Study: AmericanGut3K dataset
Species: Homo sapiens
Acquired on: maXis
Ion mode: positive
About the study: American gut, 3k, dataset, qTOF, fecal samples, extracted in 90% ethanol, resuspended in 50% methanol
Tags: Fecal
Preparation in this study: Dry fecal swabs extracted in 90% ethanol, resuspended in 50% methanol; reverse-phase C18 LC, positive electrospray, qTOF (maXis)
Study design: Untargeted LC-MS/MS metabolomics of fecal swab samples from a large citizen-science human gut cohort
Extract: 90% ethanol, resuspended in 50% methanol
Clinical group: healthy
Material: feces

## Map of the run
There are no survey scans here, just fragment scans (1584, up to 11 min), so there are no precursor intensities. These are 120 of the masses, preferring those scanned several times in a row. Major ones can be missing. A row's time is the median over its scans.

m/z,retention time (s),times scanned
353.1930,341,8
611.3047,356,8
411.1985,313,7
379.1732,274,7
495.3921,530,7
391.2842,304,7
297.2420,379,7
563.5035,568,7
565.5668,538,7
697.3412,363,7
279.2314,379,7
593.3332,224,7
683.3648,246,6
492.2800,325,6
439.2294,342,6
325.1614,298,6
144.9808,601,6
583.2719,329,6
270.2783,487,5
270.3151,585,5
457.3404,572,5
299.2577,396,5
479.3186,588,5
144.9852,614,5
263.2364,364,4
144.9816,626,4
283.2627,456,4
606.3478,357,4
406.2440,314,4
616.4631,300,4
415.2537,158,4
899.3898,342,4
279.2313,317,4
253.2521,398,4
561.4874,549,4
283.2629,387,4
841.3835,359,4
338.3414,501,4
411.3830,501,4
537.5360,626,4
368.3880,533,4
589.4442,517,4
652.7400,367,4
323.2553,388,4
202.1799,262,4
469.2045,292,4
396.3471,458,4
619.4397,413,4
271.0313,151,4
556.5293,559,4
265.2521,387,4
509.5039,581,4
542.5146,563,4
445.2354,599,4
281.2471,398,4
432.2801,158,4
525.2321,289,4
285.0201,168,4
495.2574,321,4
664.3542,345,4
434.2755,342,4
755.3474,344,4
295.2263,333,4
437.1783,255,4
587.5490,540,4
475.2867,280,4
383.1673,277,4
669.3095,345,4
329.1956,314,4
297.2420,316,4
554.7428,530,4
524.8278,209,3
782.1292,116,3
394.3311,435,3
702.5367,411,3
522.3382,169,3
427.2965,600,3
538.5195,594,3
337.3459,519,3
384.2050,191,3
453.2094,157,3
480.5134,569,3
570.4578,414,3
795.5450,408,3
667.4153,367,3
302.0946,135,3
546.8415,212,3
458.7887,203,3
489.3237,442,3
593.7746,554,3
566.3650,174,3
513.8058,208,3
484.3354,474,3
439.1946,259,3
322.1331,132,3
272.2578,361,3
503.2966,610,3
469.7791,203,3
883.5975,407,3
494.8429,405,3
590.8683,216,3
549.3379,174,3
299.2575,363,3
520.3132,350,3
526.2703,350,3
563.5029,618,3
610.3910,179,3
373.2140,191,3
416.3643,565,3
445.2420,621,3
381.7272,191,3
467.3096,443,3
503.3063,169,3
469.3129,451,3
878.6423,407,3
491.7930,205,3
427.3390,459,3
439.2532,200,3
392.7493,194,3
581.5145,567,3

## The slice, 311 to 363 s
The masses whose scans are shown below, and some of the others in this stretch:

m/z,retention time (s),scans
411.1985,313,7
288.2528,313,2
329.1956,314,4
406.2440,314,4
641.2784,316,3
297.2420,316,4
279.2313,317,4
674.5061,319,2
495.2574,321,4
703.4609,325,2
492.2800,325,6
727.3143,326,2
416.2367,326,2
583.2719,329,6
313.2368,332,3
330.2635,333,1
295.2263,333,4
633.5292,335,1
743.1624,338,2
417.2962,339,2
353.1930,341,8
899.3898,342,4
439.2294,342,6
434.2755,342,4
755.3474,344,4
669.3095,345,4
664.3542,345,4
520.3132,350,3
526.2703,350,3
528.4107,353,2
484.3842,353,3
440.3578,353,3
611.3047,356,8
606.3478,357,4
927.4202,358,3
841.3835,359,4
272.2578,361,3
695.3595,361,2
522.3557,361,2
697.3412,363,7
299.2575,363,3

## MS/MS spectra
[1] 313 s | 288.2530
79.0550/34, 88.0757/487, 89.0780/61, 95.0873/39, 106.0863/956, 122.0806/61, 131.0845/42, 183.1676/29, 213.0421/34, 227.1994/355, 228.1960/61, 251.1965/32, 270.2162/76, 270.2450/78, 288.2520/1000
[M+H]+ of C16H33NO3. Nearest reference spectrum Lauryl diethanolamide, CCCCCCCCCCCC(=O)N(CCO)CCO; the fit is partial, so an isomer is as likely. Chain isomers are possible. Compound class: Lipids and lipid-like molecules > Fatty Acyls.
Fragment ions: 88.0757: C4H10NO+ | 106.0863: C4H12NO2+ | 227.1994: C14H27O2+ (C2H7NO lost) | 288.2520: C16H34NO3+ precursor

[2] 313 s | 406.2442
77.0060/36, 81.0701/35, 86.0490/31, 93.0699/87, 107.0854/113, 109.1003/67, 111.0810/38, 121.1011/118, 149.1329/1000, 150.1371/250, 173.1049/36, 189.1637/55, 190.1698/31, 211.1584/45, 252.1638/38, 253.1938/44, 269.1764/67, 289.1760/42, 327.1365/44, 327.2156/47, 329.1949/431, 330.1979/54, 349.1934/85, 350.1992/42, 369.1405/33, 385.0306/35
Likely formula C19H32O8 ([M+NH4]+, ion C19H36NO8+). Likely class: Carboxylic acids and derivatives.
Fragment ions: 93.0699: C7H9+ | 107.0854: C8H11+ | 109.1003: C8H13+ | 121.1011: C9H13+ | 149.1329: C11H17+ | 189.1637: C14H21+ | 327.2156: C18H31O5+ (CH5NO3 lost) | 329.1949: C17H29O6+ (C2H7NO2 lost)

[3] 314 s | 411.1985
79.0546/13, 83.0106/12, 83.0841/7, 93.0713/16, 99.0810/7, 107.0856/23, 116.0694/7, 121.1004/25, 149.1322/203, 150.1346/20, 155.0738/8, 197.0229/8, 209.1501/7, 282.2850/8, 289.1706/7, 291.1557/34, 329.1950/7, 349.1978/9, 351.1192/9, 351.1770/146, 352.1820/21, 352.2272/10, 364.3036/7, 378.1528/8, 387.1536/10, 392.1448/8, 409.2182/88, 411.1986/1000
Comes out with scan 2, and together they fit one molecule, C19H32O8, as [M+NH4]+ there and [M+Na]+ here. So this ion is probably C19H32NaO8+.
Fragment ions: 79.0546: C6H7+ | 83.0106: C2H4NaO2+ | 107.0856: C8H11+ | 121.1004: C9H13+ | 149.1322: C11H17+ | 291.1557: C15H24NaO4+ | 349.1978: C18H30NaO5+ (CH2O3 lost) | 351.1770: C17H28NaO6+ (C2H4O2 lost) | 411.1986: C19H32NaO8+ precursor

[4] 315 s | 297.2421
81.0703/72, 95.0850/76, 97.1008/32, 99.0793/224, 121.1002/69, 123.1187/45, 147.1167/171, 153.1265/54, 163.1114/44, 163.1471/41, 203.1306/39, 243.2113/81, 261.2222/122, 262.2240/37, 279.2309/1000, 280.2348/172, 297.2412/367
Composition C18H33O3+; not identified further. Likely class: Fatty Acyls.
Fragment ions: 81.0703: C6H9+ | 95.0850: C7H11+ | 121.1002: C9H13+ | 147.1167: C11H15+ | 153.1265: C10H17O+ | 163.1114: C11H15O+ | 243.2113: C18H27+ (3 H2O lost) | 261.2222: C18H29O+ (2 H2O lost) | 279.2309: C18H31O2+ (H2O lost) | 297.2412: C18H33O3+ precursor

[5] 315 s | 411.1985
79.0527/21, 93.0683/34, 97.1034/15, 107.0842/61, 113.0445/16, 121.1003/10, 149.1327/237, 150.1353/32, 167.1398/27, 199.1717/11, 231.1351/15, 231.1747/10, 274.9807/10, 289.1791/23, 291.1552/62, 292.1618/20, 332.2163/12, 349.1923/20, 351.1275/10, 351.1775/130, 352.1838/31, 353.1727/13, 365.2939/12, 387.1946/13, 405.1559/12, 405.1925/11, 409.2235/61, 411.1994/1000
Elutes with scan 2, and the two masses fit one molecule, C19H32O8, as [M+NH4]+ there and [M+Na]+ here. So this ion is probably C19H32NaO8+.
Fragment ions: 121.1003: C9H13+ | 149.1327: C11H17+ | 167.1398: C9H20NaO+ | 231.1351: C13H20NaO2+ | 231.1747: C16H23O+ | 289.1791: C18H25O3+ | 291.1552: C15H24NaO4+ | 351.1775: C17H28NaO6+ (C2H4O2 lost) | 411.1994: C19H32NaO8+ precursor

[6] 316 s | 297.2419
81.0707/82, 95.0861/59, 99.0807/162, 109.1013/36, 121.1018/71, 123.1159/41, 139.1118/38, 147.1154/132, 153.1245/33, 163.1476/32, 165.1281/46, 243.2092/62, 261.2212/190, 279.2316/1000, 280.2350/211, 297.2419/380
Composition C18H33O3+; not identified further. Likely class: Fatty Acyls.
Fragment ions: 81.0707: C6H9+ | 95.0861: C7H11+ | 99.0807: C6H11O+ | 121.1018: C9H13+ | 123.1159: C9H15+ | 165.1281: C11H17O+ | 261.2212: C18H29O+ (2 H2O lost) | 279.2316: C18H31O2+ (H2O lost) | 297.2419: C18H33O3+ precursor

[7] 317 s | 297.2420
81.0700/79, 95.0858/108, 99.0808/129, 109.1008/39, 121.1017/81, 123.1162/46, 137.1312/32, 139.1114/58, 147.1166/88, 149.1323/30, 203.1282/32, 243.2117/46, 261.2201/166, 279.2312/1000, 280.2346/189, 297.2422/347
Composition C18H33O3+; not identified further. Likely class: Fatty Acyls.
Fragment ions: 81.0700: C6H9+ | 95.0858: C7H11+ | 99.0808: C6H11O+ | 121.1017: C9H13+ | 123.1162: C9H15+ | 139.1114: C9H15O+ | 147.1166: C11H15+ | 243.2117: C18H27+ (3 H2O lost) | 261.2201: C18H29O+ (2 H2O lost) | 279.2312: C18H31O2+ (H2O lost) | 297.2422: C18H33O3+ precursor

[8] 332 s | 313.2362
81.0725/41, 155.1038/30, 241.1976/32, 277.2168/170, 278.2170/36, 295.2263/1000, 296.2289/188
Composition C18H33O4+; not identified further. Another ion of the same compound would help confirm this.
Fragment ions: 277.2168: C18H29O2+ (2 H2O lost) | 295.2263: C18H31O3+ (H2O lost)

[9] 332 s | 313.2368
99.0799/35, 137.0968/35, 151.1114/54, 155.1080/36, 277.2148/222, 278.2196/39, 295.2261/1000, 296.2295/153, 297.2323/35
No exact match. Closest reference: FA 18:3;O2 ([M+H]+ 311.2217), shifted by +2.0157 (+H2). That gives C18H32O4 ([M+H]+). Reads as two more hydrogens (a reduced form). Treat the relationship as a lead only.
Fragment ions: 99.0799: C6H11O+ | 137.0968: C9H13O+ | 151.1114: C10H15O+ | 277.2148: C18H29O2+ (2 H2O lost) | 295.2261: C18H31O3+ (H2O lost)

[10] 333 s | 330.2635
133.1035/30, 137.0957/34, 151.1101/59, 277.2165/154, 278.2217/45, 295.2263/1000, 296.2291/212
Appears at about the same time as scan 9, and together they fit one molecule, C18H32O4, as [M+H]+ there and [M+NH4]+ here. That would make the ion C18H36NO4+.
Fragment ions: 277.2165: C18H29O2+ (2 H2O + NH3 lost) | 295.2263: C18H31O3+ (H2O + NH3 lost)
Ranked candidates for C18H32O4 [M+NH4]+: 32% 10,13-dioxooctadecanoic acid, CCCCCC(=O)CCC(=O)CCCCCCCCC(=O)O | 6% CCCCCC1OC1CC1OC1CCCCCCCC(=O)O | 62% none of these

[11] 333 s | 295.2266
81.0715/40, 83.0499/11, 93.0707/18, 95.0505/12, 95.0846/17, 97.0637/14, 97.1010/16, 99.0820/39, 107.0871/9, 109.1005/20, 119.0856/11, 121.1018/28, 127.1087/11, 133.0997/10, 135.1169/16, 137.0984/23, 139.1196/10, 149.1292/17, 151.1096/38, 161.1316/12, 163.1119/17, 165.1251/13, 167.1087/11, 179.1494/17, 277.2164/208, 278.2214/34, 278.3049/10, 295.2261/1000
Comes out with scan 9, and together they fit one molecule, C18H32O4, as [M+H]+ there and [M+H-H2O]+ here. That would make the ion C18H31O3+.
Fragment ions: 83.0499: C5H7O+ | 93.0707: C7H9+ | 95.0846: C7H11+ | 97.1010: C7H13+ | 109.1005: C8H13+ | 119.0856: C9H11+ | 121.1018: C9H13+ | 135.1169: C10H15+ | 161.1316: C12H17+ | 163.1119: C11H15O+ | 277.2164: C18H29O2+ (H2O lost) | 295.2261: C18H31O3+ precursor

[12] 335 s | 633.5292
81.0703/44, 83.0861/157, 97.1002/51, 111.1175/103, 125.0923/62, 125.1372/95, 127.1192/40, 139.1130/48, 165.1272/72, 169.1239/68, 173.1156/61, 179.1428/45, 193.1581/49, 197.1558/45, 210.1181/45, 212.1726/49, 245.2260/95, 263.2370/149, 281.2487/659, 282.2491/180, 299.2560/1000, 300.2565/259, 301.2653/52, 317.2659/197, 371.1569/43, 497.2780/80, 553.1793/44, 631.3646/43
Composition C36H73O8+; not identified further. A better scan would help confirm this.

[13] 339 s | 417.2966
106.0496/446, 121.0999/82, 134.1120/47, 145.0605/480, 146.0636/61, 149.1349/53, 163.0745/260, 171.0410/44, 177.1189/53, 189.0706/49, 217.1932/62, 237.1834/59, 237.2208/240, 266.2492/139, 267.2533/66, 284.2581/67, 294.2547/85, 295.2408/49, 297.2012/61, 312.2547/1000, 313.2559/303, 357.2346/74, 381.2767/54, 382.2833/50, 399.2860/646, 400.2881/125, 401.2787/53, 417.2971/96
Likely formula C21H40N2O6 ([M+H]+, ion C21H41N2O6+). Likely class: Carboxylic acids and derivatives.
Fragment ions: 106.0496: C3H8NO3+ | 145.0605: C5H9N2O3+ | 163.0745: C10H11O2+ | 189.0706: C15H9+ | 237.2208: C16H29O+ | 266.2492: C17H32NO+ | 284.2581: C17H34NO2+ | 297.2012: C12H29N2O6+ | 312.2547: C18H34NO3+ | 381.2767: C21H37N2O4+ (2 H2O lost) | 399.2860: C21H39N2O5+ (H2O lost) | 417.2971: C21H41N2O6+ precursor
Ranked candidates for C21H40N2O6 [M+H]+: 20% CCCCCCCCCCCCCC(O)CC(=O)NCC(=O)NC(CO)C(=O)O (in silico) | 4% CC(C)CCCCCCCCCCC(O)CC(=O)NCC(=O)NC(CO)C(=O)O (in silico) | 76% none of these

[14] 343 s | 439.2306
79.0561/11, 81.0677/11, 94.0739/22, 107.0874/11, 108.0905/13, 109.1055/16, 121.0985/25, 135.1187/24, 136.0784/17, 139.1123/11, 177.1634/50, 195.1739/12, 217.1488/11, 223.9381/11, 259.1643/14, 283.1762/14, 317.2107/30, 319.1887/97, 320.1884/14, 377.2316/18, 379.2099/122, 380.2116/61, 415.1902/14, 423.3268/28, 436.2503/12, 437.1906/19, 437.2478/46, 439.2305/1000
Likely formula C21H36O8 ([M+Na]+, ion C21H36NaO8+). Likely class: Carboxylic acids and derivatives.
Fragment ions: 139.1123: C9H15O+ | 177.1634: C13H21+ | 195.1739: C13H23O+ | 283.1762: C12H27O7+ | 317.2107: C20H29O3+ | 377.2316: C20H34NaO5+ (CH2O3 lost) | 379.2099: C19H32NaO6+ (C2H4O2 lost) | 439.2305: C21H36NaO8+ precursor

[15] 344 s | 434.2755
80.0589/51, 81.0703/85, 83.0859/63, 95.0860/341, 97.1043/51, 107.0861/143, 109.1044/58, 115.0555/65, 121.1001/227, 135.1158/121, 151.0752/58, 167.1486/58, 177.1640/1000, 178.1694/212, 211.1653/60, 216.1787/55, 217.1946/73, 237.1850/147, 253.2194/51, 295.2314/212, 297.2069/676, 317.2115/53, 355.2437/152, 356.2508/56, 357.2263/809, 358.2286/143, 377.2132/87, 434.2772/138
Elutes with scan 14, and the two masses fit one molecule, C21H36O8, as [M+Na]+ there and [M+NH4]+ here. The ion is then C21H40NO8+.
Fragment ions: 81.0703: C6H9+ | 83.0859: C6H11+ | 95.0860: C7H11+ | 107.0861: C8H11+ | 151.0752: C9H11O2+ | 177.1640: C13H21+ | 217.1946: C16H25+ | 237.1850: C15H25O2+ | 297.2069: C17H29O4+ | 317.2115: C20H29O3+ | 357.2263: C19H33O6+ (C2H7NO2 lost) | 434.2772: C21H40NO8+ precursor
Ranked candidates for C21H36O8 [M+NH4]+: 7% [7-acetyloxy-4,4-bis(3-acetyloxypropyl)heptyl] acetate, CC(=O)OCCCC(CCCOC(C)=O)(CCCOC(C)=O)CCCOC(C)=O | 5% [(2S,3S,4R)-2,3,4-triacetyloxytridecyl] acetate, CCCCCCCCCC(OC(C)=O)C(OC(C)=O)C(COC(C)=O)OC(C)=O | 88% none of these

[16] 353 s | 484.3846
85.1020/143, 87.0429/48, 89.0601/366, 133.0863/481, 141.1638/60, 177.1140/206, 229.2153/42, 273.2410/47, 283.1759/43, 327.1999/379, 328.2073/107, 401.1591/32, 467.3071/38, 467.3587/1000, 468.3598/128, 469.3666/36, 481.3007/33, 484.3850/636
Composition C24H54NO8+; not identified further. Likely class: Organooxygen compounds.
Fragment ions: 85.1020: C6H13+ | 89.0601: C4H9O2+ | 133.0863: C6H13O3+ | 141.1638: C10H21+ | 177.1140: C11H15NO+• | 229.2153: C14H29O2+ | 283.1759: C12H27O7+ | 327.1999: C14H31O8+ | 467.3587: C24H51O8+ (NH3 lost) | 484.3850: C24H54NO8+ precursor

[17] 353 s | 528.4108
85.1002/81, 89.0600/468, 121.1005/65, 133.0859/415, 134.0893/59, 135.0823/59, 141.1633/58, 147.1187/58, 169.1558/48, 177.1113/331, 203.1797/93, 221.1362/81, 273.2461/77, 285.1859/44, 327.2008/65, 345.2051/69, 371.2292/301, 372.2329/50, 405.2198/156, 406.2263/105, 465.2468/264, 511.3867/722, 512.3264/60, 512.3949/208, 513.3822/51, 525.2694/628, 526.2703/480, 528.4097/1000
Likely formula C26H54O9 ([M+NH4]+, ion C26H58NO9+). Likely class: Organooxygen compounds.
Fragment ions: 85.1002: C6H13+ | 89.0600: C4H9O2+ | 121.1005: C9H13+ | 133.0859: C6H13O3+ | 141.1633: C10H21+ | 177.1113: C8H17O4+ | 203.1797: C15H23+ | 273.2461: C19H31N+• | 285.1859: C19H25O2+ | 327.2008: C14H31O8+ | 371.2292: C16H35O9+ | 511.3867: C26H55O9+ (NH3 lost) | 528.4097: C26H58NO9+ precursor
Ranked candidates for C26H54O9 [M+NH4]+: 45% CCCCCCCCCCOCCOCCOCCOCCOCCOCCOCCOCCO | 5% CC(C)CCCCCCCOCCOCCOCCOCCOCCOCCOCCOCCO | 4% CCCCCC(CCC)COCCOCCOCCOCCOCCOCCOCCOCCO | 46% none of these

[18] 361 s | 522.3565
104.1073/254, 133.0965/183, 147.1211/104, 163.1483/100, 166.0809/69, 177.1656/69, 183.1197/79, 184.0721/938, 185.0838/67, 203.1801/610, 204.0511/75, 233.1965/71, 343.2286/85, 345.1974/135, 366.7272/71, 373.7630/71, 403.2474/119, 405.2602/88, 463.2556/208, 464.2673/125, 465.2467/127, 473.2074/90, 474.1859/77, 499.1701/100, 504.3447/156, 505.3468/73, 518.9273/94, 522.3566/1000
Lipid: LPC 18:1 (C26H52NO7P, [M+H]+).
Fragment ions: 104.1073: C5H14NO+ | 163.1483: C12H19+ | 203.1801: C15H23+ | 504.3447: C26H51NO6P+ (H2O lost) | 522.3566: C26H53NO7P+ precursor

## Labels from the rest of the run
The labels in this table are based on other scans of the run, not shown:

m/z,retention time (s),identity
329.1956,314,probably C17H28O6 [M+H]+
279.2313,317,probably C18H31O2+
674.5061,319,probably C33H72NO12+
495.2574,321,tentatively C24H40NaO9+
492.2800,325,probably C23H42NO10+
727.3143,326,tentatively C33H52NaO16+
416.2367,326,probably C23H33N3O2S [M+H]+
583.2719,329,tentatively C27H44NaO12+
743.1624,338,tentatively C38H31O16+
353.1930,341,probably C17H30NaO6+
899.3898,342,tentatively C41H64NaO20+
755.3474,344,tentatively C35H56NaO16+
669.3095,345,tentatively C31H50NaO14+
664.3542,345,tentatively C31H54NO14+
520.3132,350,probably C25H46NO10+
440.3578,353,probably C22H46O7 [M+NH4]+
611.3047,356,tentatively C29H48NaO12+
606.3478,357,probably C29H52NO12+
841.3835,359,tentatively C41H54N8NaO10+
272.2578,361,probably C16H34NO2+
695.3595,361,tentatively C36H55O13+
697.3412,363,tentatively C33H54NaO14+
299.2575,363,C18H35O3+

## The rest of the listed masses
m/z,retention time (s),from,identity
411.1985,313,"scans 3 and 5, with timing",probably [M+Na]+ of the molecule that gives 406.2440 (C19H32O8)
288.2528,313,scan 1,"tentatively Lauryl diethanolamide or an isomer, C16H33NO3 [M+H]+, usually a lab contaminant"
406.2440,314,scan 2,probably C19H32O8 [M+NH4]+
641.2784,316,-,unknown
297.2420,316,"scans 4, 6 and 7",C18H33O3+
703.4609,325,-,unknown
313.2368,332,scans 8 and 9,probably C18H32O4 [M+H]+
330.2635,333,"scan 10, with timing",probably [M+NH4]+ of the molecule that gives 313.2368 (C18H32O4)
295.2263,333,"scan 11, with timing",probably [M+H-H2O]+ of the molecule that gives 313.2368 (C18H32O4)
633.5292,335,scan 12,probably C36H73O8+
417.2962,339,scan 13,probably C21H40N2O6 [M+H]+
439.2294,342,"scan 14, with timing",probably [M+Na]+ of the molecule that gives 434.2755 (C21H36O8)
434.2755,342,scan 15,probably C21H36O8 [M+NH4]+
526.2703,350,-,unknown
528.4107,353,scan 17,probably C26H54O9 [M+NH4]+
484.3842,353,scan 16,C24H54NO8+
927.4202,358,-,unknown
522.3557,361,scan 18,"LPC 18:1, C26H52NO7P [M+H]+"

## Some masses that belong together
- At 314 s, 2 masses probably come from one molecule, C19H32O8: 406.2440 [M+NH4]+ and 411.1985 [M+Na]+.
- At 332 s, 3 masses probably come from one molecule, C18H32O4: 313.2368 [M+H]+, 330.2635 [M+NH4]+ and 295.2263 [M+H-H2O]+.
- At 342 s, 2 masses probably come from one molecule, C21H36O8: 434.2755 [M+NH4]+ and 439.2294 [M+Na]+.